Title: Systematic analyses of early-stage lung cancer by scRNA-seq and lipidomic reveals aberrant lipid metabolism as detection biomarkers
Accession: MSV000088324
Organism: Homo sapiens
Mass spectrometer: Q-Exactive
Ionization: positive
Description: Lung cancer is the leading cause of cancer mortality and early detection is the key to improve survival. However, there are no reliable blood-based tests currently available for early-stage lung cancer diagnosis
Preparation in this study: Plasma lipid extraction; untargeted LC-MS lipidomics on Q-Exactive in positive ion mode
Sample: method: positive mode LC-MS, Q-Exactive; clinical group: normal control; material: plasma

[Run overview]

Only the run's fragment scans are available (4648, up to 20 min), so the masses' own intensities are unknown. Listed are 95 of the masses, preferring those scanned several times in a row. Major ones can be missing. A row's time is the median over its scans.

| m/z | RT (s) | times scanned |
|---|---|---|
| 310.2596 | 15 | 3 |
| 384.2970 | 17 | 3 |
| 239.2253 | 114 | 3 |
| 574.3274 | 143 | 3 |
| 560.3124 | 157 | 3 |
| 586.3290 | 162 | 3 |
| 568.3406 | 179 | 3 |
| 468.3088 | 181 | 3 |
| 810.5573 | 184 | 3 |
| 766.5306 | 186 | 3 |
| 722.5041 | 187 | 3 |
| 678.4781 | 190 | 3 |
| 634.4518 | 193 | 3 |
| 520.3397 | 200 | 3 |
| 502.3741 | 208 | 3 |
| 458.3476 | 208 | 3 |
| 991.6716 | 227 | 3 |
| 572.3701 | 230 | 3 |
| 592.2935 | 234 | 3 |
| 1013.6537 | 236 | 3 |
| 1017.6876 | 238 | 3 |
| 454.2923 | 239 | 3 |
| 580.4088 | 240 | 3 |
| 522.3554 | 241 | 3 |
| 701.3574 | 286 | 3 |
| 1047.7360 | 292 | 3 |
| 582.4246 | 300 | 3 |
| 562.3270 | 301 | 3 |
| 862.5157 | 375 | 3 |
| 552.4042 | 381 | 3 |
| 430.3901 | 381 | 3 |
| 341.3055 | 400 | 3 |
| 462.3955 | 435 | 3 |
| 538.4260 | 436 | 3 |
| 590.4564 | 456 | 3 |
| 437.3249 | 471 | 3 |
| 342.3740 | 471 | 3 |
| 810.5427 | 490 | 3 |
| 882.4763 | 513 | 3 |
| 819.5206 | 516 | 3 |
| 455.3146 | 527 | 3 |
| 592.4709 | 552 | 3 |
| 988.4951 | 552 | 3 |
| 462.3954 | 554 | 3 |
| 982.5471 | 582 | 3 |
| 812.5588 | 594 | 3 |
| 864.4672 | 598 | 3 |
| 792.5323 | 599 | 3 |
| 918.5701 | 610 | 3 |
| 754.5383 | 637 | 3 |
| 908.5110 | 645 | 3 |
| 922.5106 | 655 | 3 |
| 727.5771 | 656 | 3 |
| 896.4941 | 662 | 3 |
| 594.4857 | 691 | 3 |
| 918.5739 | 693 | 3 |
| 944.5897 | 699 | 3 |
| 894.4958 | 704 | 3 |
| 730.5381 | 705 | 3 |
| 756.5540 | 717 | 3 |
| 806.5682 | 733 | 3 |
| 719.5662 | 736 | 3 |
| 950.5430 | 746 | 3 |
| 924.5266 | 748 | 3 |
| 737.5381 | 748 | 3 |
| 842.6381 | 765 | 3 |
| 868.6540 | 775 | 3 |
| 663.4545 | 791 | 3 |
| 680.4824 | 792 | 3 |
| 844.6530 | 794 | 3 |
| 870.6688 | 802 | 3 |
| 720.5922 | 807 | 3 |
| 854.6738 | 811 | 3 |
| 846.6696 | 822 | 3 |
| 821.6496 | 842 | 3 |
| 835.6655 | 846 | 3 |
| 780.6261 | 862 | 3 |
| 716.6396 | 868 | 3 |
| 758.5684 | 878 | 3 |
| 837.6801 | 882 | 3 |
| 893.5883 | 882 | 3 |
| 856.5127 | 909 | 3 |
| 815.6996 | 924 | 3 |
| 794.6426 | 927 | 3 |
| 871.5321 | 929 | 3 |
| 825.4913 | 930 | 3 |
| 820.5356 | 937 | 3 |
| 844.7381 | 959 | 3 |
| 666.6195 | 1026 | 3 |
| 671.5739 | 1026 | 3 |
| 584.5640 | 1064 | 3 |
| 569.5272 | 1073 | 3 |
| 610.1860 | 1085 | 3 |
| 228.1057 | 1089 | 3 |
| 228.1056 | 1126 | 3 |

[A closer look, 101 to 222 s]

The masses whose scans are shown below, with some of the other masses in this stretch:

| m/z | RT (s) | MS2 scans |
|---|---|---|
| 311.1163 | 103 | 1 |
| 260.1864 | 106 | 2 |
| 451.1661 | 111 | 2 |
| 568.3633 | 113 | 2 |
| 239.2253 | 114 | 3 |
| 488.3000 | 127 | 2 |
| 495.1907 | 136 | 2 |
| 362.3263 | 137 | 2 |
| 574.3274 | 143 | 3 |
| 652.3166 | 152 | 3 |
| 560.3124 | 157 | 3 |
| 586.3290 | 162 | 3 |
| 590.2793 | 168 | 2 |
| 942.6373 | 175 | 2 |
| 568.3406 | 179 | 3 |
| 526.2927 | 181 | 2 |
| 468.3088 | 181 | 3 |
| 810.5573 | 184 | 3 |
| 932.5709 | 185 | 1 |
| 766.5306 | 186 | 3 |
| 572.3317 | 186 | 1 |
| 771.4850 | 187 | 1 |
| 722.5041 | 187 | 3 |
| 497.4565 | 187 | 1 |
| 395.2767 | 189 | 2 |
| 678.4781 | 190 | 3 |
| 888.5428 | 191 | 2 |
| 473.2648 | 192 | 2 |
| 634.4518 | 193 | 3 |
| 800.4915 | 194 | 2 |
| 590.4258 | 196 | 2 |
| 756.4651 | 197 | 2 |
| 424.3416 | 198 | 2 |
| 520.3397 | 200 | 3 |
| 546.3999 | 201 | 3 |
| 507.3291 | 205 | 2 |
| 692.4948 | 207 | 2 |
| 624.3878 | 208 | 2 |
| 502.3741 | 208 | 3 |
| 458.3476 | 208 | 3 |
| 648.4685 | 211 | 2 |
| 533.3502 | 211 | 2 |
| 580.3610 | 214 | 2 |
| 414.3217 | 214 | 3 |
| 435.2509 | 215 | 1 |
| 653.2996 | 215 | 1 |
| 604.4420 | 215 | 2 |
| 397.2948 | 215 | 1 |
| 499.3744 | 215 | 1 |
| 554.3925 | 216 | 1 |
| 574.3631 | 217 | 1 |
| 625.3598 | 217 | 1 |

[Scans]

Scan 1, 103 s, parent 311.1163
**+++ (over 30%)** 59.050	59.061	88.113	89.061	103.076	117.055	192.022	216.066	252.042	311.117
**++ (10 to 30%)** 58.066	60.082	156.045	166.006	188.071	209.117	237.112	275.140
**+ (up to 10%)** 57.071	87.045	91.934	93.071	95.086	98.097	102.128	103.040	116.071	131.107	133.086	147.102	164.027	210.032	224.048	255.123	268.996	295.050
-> Mass differences fit HCl to 275.140, C3H9N to 252.042. Low-mass fragments fit 117.055 C5H9O3+, 116.071 C5H10NO2+, 102.128 C6H16N+, 89.061 C4H9O2+, 88.113 C5H14N+, 87.045 C4H7O2+, 60.082 C3H10N+, 59.061 C2H7N2+, 59.050 C3H7O+, 58.066 C3H8N+, 57.071 C4H9+. Often a marker: 89.061 (polyethylene glycol unit); isomers are possible. Candidate ion formulas, none certain: C15H20ClN2O3+, score 0.09.

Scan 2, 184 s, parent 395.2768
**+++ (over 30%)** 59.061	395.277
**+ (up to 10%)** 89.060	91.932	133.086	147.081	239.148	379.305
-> Composition C21H40NaO5+; not identified further. This ion alone may not settle the call.

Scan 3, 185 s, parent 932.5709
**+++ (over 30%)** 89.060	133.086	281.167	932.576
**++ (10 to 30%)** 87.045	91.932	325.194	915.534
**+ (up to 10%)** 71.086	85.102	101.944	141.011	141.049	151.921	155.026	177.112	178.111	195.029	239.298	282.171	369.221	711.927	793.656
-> Low-mass fragments fit 89.060 C4H9O2+, 87.045 C4H7O2+, 71.086 C5H11+. Often a marker: 89.060 (polyethylene glycol unit); isomers are possible.

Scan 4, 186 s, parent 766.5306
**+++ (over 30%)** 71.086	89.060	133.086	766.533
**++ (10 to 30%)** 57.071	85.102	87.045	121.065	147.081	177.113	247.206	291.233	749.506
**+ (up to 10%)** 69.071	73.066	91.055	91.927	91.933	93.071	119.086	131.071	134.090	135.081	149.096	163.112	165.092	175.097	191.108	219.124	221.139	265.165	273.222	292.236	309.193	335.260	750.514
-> Tentatively CCCCCCCCCc1ccc(OCCOCCOCCOCCOCCOCCOCCOCCOCCOCCOCCOCCO)cc1 or a related isomer (C39H72O13, [M+NH4]+). Estimated probability 0.52.
Fragment ions: 57.071 C4H9+; 71.086 C5H11+; 73.066 C4H9O+; 85.102 C6H13+; 87.045 C4H7O2+; 89.060 C4H9O2+; 91.055 C7H7+; 121.065 C8H9O+; 131.071 C6H11O3+; 133.086 C6H13O3+; 147.081 C10H11O+; 149.096 C10H13O+; 163.112 C11H15O+; 165.092 C10H13O2+; 177.113 C8H17O4+; 221.139 C10H21O5+; 247.206 C17H27O+; 291.233 C19H31O2+; 335.260 C21H35O3+; 749.506 C39H73O13+ (NH3 lost); 766.533 C39H76NO13+ precursor
Structure candidates for C39H72O13 [M+NH4]+, most likely first: CCCCCCCCCc1ccc(OCCOCCOCCOCCOCCOCCOCCOCCOCCOCCOCCOCCO)cc1 0.33; CCCCCCC(C)(C)c1ccc(OCCOCCOCCOCCOCCOCCOCCOCCOCCOCCOCCOCCO)cc1 0.04; not listed 0.63

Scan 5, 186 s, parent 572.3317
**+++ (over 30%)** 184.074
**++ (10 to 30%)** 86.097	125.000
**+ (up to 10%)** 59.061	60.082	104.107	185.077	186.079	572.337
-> Best ion formula, uncertain: C29H51NO8P+. This ion alone may not settle the call. Estimated probability 0.64.
Fragment ions: 60.082 C3H10N+; 86.097 C5H12N+; 125.000 C2H6O4P+; 184.074 C5H15NO4P+; 572.337 C29H51NO8P+ precursor

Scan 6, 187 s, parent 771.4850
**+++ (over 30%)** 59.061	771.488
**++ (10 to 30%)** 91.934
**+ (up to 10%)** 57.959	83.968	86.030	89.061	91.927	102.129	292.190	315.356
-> Appears at about the same time as scan 4, and the two masses fit one molecule, C39H72O13, as [M+NH4]+ there and [M+Na]+ here. So this ion is probably C39H72NaO13+.

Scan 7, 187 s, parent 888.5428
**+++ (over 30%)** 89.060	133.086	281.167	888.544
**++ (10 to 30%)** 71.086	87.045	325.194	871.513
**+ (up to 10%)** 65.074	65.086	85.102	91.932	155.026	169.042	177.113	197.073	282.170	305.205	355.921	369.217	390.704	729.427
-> Low-mass fragments fit 89.060 C4H9O2+, 87.045 C4H7O2+, 85.102 C6H13+, 71.086 C5H11+. Often a marker: 89.060 (polyethylene glycol unit); isomers are possible.

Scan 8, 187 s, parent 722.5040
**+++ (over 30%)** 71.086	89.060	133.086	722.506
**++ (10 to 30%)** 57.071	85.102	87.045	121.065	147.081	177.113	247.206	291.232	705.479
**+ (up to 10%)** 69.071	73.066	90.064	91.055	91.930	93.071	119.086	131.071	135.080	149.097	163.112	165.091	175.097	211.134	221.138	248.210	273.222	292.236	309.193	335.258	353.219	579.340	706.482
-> Tentatively CCCCCCCCCc1ccc(OCCOCCOCCOCCOCCOCCOCCOCCOCCOCCOCCO)cc1 or a related isomer (C37H68O12, [M+NH4]+). Estimated probability 0.52.
Fragment ions: 57.071 C4H9+; 71.086 C5H11+; 85.102 C6H13+; 87.045 C4H7O2+; 89.060 C4H9O2+; 91.055 C7H7+; 121.065 C8H9O+; 131.071 C6H11O3+; 133.086 C6H13O3+; 135.080 C9H11O+; 147.081 C10H11O+; 149.097 C10H13O+; 165.091 C10H13O2+; 175.097 C8H15O4+; 177.113 C8H17O4+; 221.138 C10H21O5+; 247.206 C17H27O+; 291.232 C19H31O2+; 335.258 C21H35O3+; 705.479 C37H69O12+ (NH3 lost); 722.506 C37H72NO12+ precursor
Structure candidates for C37H68O12 [M+NH4]+, most likely first: CCCCCCCCCc1ccc(OCCOCCOCCOCCOCCOCCOCCOCCOCCOCCOCCO)cc1 0.37; CCCCCCC(C)(C)c1ccc(OCCOCCOCCOCCOCCOCCOCCOCCOCCOCCOCCO)cc1 0.11; CCC(C)CCC(CC)c1ccc(OCCOCCOCCOCCOCCOCCOCCOCCOCCOCCOCCO)cc1 0.06; not listed 0.46

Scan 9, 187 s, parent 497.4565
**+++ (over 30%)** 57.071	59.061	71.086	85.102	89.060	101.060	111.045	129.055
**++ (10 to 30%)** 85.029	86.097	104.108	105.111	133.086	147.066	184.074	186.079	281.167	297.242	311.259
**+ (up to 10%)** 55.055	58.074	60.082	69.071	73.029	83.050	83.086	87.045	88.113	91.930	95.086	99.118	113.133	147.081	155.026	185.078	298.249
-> Low-mass fragments fit 113.133 C8H17+, 104.108 C5H14NO+, 99.118 C7H15+, 89.060 C4H9O2+, 88.113 C5H14N+, 87.045 C4H7O2+, 86.097 C5H12N+, 85.102 C6H13+, 85.029 C4H5O2+, 71.086 C5H11+, 60.082 C3H10N+, 59.061 C2H7N2+, 57.071 C4H9+. Often a marker: 104.108 (choline), 89.060 (polyethylene glycol unit); isomers are possible.

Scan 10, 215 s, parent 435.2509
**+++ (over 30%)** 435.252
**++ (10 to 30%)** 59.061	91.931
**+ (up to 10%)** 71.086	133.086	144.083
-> Best ion formula, uncertain: C23H40KO5+. This ion alone may not settle the call.

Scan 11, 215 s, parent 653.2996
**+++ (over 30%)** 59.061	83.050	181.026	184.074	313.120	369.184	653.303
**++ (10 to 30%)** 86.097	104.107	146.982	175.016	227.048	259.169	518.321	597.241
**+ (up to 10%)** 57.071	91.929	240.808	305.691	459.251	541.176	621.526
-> Mass differences fit C4H8 to 597.241. Low-mass fragments fit 104.107 C5H14NO+, 86.097 C5H12N+, 59.061 C2H7N2+, 57.071 C4H9+. Often a marker: 104.107 (choline); isomers are possible.

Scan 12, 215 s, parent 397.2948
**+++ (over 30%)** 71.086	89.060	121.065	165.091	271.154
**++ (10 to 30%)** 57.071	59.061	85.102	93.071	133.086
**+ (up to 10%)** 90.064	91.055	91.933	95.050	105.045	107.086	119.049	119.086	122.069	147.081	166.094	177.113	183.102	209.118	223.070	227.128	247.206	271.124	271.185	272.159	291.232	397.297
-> C23H41O5+; most likely C23H40O5 as [M+H]+. No structure assigned. Estimated probability 0.99.
Fragment ions: 57.071 C4H9+; 71.086 C5H11+; 85.102 C6H13+; 91.055 C7H7+; 93.071 C7H9+; 95.050 C6H7O+; 121.065 C8H9O+; 147.081 C10H11O+; 165.091 C10H13O2+; 183.102 C10H15O3+; 209.118 C12H17O3+; 247.206 C17H27O+; 271.154 C14H23O5+; 291.232 C19H31O2+; 397.297 C23H41O5+ precursor
Structure candidates for C23H40O5 [M+H]+, most likely first: CCCCCCC(C)(C)c1ccc(OCCOCCOCCOCCO)cc1 0.08; nonoxynol 4, CCCCCCCCCc1ccc(OCCOCCOCCOCCO)cc1 0.07; not listed 0.85

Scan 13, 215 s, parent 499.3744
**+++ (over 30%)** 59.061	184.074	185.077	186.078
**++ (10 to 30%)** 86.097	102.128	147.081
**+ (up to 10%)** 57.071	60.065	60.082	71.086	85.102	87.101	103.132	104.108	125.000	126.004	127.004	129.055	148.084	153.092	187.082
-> Low-mass fragments fit 102.128 C6H16N+, 86.097 C5H12N+, 60.082 C3H10N+, 59.061 C2H7N2+.

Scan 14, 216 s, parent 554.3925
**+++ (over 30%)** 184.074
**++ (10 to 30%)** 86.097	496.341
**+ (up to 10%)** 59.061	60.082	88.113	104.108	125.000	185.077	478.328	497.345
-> C26H57N3O7P+; most likely C26H53N2O7P as [M+NH4]+. No structure assigned. Estimated probability 0.71.
Fragment ions: 86.097 C5H12N+; 125.000 C2H6O4P+; 496.341 C24H51NO7P+ (C2H6N2 lost)

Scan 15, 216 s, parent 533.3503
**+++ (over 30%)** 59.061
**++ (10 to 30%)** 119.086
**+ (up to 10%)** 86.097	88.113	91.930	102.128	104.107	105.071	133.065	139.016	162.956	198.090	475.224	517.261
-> Best ion formula, uncertain: C30H50N2O4P+. This ion alone may not settle the call. Estimated probability 0.75.
Fragment ions: 59.061 C2H7N2+; 86.097 C5H12N+; 105.071 C8H9+; 119.086 C9H11+; 198.090 C6H17NO4P+

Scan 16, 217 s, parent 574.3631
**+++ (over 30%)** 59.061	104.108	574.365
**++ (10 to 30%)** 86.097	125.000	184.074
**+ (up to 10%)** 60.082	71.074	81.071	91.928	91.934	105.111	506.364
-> Low-mass fragments fit 104.108 C5H14NO+, 86.097 C5H12N+, 60.082 C3H10N+, 59.061 C2H7N2+. Often a marker: 104.108 (choline); isomers are possible.

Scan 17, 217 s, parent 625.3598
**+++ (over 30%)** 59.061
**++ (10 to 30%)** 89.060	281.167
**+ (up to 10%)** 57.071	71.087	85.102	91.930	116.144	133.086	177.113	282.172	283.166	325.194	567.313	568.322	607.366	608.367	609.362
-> Low-mass fragments fit 89.060 C4H9O2+, 59.061 C2H7N2+.

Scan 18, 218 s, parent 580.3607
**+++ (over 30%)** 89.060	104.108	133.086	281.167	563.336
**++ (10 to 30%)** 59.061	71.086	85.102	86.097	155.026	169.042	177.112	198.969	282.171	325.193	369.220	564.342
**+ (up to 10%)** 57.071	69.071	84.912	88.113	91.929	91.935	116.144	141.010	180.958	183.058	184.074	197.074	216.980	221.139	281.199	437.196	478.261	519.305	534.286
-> Best ion formula, uncertain: C29H55ClNO8+. Estimated probability 0.64.
Fragment ions: 57.071 C4H9+; 69.071 C5H9+; 71.086 C5H11+; 85.102 C6H13+; 141.010 C7H6ClO+; 155.026 C8H8ClO+; 169.042 C9H10ClO+; 197.074 C11H14ClO+; 281.167 C17H26ClO+; 563.336 C29H52ClO8+ (NH3 lost)

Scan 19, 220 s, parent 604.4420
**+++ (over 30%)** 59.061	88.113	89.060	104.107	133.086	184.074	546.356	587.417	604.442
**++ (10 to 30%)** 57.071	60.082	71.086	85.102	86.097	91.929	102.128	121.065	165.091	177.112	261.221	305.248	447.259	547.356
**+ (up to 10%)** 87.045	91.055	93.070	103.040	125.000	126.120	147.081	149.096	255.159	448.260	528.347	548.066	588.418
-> Mass differences fit NH3 to 587.417. Low-mass fragments fit 104.107 C5H14NO+, 103.040 C4H7O3+, 102.128 C6H16N+, 89.060 C4H9O2+, 88.113 C5H14N+, 87.045 C4H7O2+, 86.097 C5H12N+, 85.102 C6H13+, 71.086 C5H11+, 60.082 C3H10N+, 59.061 C2H7N2+, 57.071 C4H9+. Often a marker: 104.107 (choline), 89.060 (polyethylene glycol unit); isomers are possible.

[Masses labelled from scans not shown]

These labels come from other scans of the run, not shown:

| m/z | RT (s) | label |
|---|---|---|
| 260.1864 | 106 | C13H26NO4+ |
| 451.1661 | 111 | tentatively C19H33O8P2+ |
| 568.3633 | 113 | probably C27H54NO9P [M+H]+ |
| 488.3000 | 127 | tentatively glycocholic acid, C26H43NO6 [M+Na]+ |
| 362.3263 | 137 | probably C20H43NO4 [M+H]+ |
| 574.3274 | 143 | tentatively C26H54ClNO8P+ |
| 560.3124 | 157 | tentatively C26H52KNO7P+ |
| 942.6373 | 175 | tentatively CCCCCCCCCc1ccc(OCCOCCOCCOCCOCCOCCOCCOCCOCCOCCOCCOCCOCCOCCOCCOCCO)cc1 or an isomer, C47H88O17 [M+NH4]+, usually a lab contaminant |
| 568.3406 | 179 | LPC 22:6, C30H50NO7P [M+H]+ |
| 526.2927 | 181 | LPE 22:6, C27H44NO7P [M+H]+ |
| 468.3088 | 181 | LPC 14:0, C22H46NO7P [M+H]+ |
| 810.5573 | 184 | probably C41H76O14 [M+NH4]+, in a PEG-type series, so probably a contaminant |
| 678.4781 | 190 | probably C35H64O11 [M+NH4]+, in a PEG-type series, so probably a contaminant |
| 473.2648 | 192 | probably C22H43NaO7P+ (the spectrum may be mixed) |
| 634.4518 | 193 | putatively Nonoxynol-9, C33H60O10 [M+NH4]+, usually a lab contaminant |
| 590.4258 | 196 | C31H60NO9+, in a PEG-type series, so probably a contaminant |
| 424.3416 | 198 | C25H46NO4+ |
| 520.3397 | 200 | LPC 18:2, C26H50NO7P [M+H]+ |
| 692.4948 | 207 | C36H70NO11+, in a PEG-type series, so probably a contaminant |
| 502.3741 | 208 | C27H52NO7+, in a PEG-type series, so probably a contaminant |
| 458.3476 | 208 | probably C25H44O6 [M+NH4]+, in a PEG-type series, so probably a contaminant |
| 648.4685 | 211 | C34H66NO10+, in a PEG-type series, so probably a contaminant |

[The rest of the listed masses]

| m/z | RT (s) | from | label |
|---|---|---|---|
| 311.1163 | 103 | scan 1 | unlabelled |
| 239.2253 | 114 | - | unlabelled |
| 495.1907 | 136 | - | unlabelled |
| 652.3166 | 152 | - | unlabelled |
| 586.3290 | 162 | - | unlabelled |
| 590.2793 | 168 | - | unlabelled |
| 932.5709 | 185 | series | probably a PEG-type polymer or detergent, in a series with steps of C2H4O |
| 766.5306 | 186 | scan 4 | tentatively CCCCCCCCCc1ccc(OCCOCCOCCOCCOCCOCCOCCOCCOCCOCCOCCOCCO)cc1 or an isomer, C39H72O13 [M+NH4]+, usually a lab contaminant |
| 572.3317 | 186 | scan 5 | tentatively C29H51NO8P+ |
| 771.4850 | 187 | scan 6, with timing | probably [M+Na]+ of the molecule that gives 766.5306 (C39H72O13), usually a lab contaminant |
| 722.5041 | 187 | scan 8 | tentatively CCCCCCCCCc1ccc(OCCOCCOCCOCCOCCOCCOCCOCCOCCOCCOCCO)cc1 or an isomer, C37H68O12 [M+NH4]+, usually a lab contaminant |
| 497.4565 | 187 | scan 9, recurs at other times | unlabelled (perhaps background, or a peak's tail) |
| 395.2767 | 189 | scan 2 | probably C21H40NaO5+ |
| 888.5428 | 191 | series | probably a PEG-type polymer or detergent, in a series with steps of C2H4O |
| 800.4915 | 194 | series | probably a PEG-type polymer or detergent, in a series with steps of C2H4O |
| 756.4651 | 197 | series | probably a PEG-type polymer or detergent, in a series with steps of C2H4O |
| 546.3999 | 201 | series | probably a PEG-type polymer or detergent, in a series with steps of C2H4O |
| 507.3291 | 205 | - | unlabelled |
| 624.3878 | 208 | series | probably a PEG-type polymer or detergent, in a series with steps of C2H4O |
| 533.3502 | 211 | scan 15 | tentatively C30H50N2O4P+ |
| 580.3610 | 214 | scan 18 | tentatively C29H55ClNO8+, in a PEG-type series, so probably a contaminant |
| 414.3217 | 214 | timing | probably [M+NH4]+ of the molecule that gives 397.2948 (C23H40O5) |
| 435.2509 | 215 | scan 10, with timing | probably [M+K]+ of the molecule that gives 397.2948 (C23H40O5) |
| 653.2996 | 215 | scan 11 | unlabelled |
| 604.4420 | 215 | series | probably a PEG-type polymer or detergent, in a series with steps of C2H4O |
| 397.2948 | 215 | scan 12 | probably C23H40O5 [M+H]+ |
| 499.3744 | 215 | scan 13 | unlabelled |
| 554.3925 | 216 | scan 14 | probably C26H53N2O7P [M+NH4]+ |
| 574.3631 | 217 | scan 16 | unlabelled |
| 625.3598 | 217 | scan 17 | unlabelled |

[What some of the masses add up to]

- At 186 s, 2 masses probably come from one molecule, tentatively CCCCCCCCCc1ccc(OCCOCCOCCOCCOCCOCCOCCOCCOCCOCCOCCOCCO)cc1 or an isomer (C39H72O13), usually a lab contaminant: 766.5306 [M+NH4]+ and 771.4850 [M+Na]+.
- At 215 s, 3 masses probably come from one molecule, C23H40O5: 397.2948 [M+H]+, 414.3217 [M+NH4]+ and 435.2509 [M+K]+.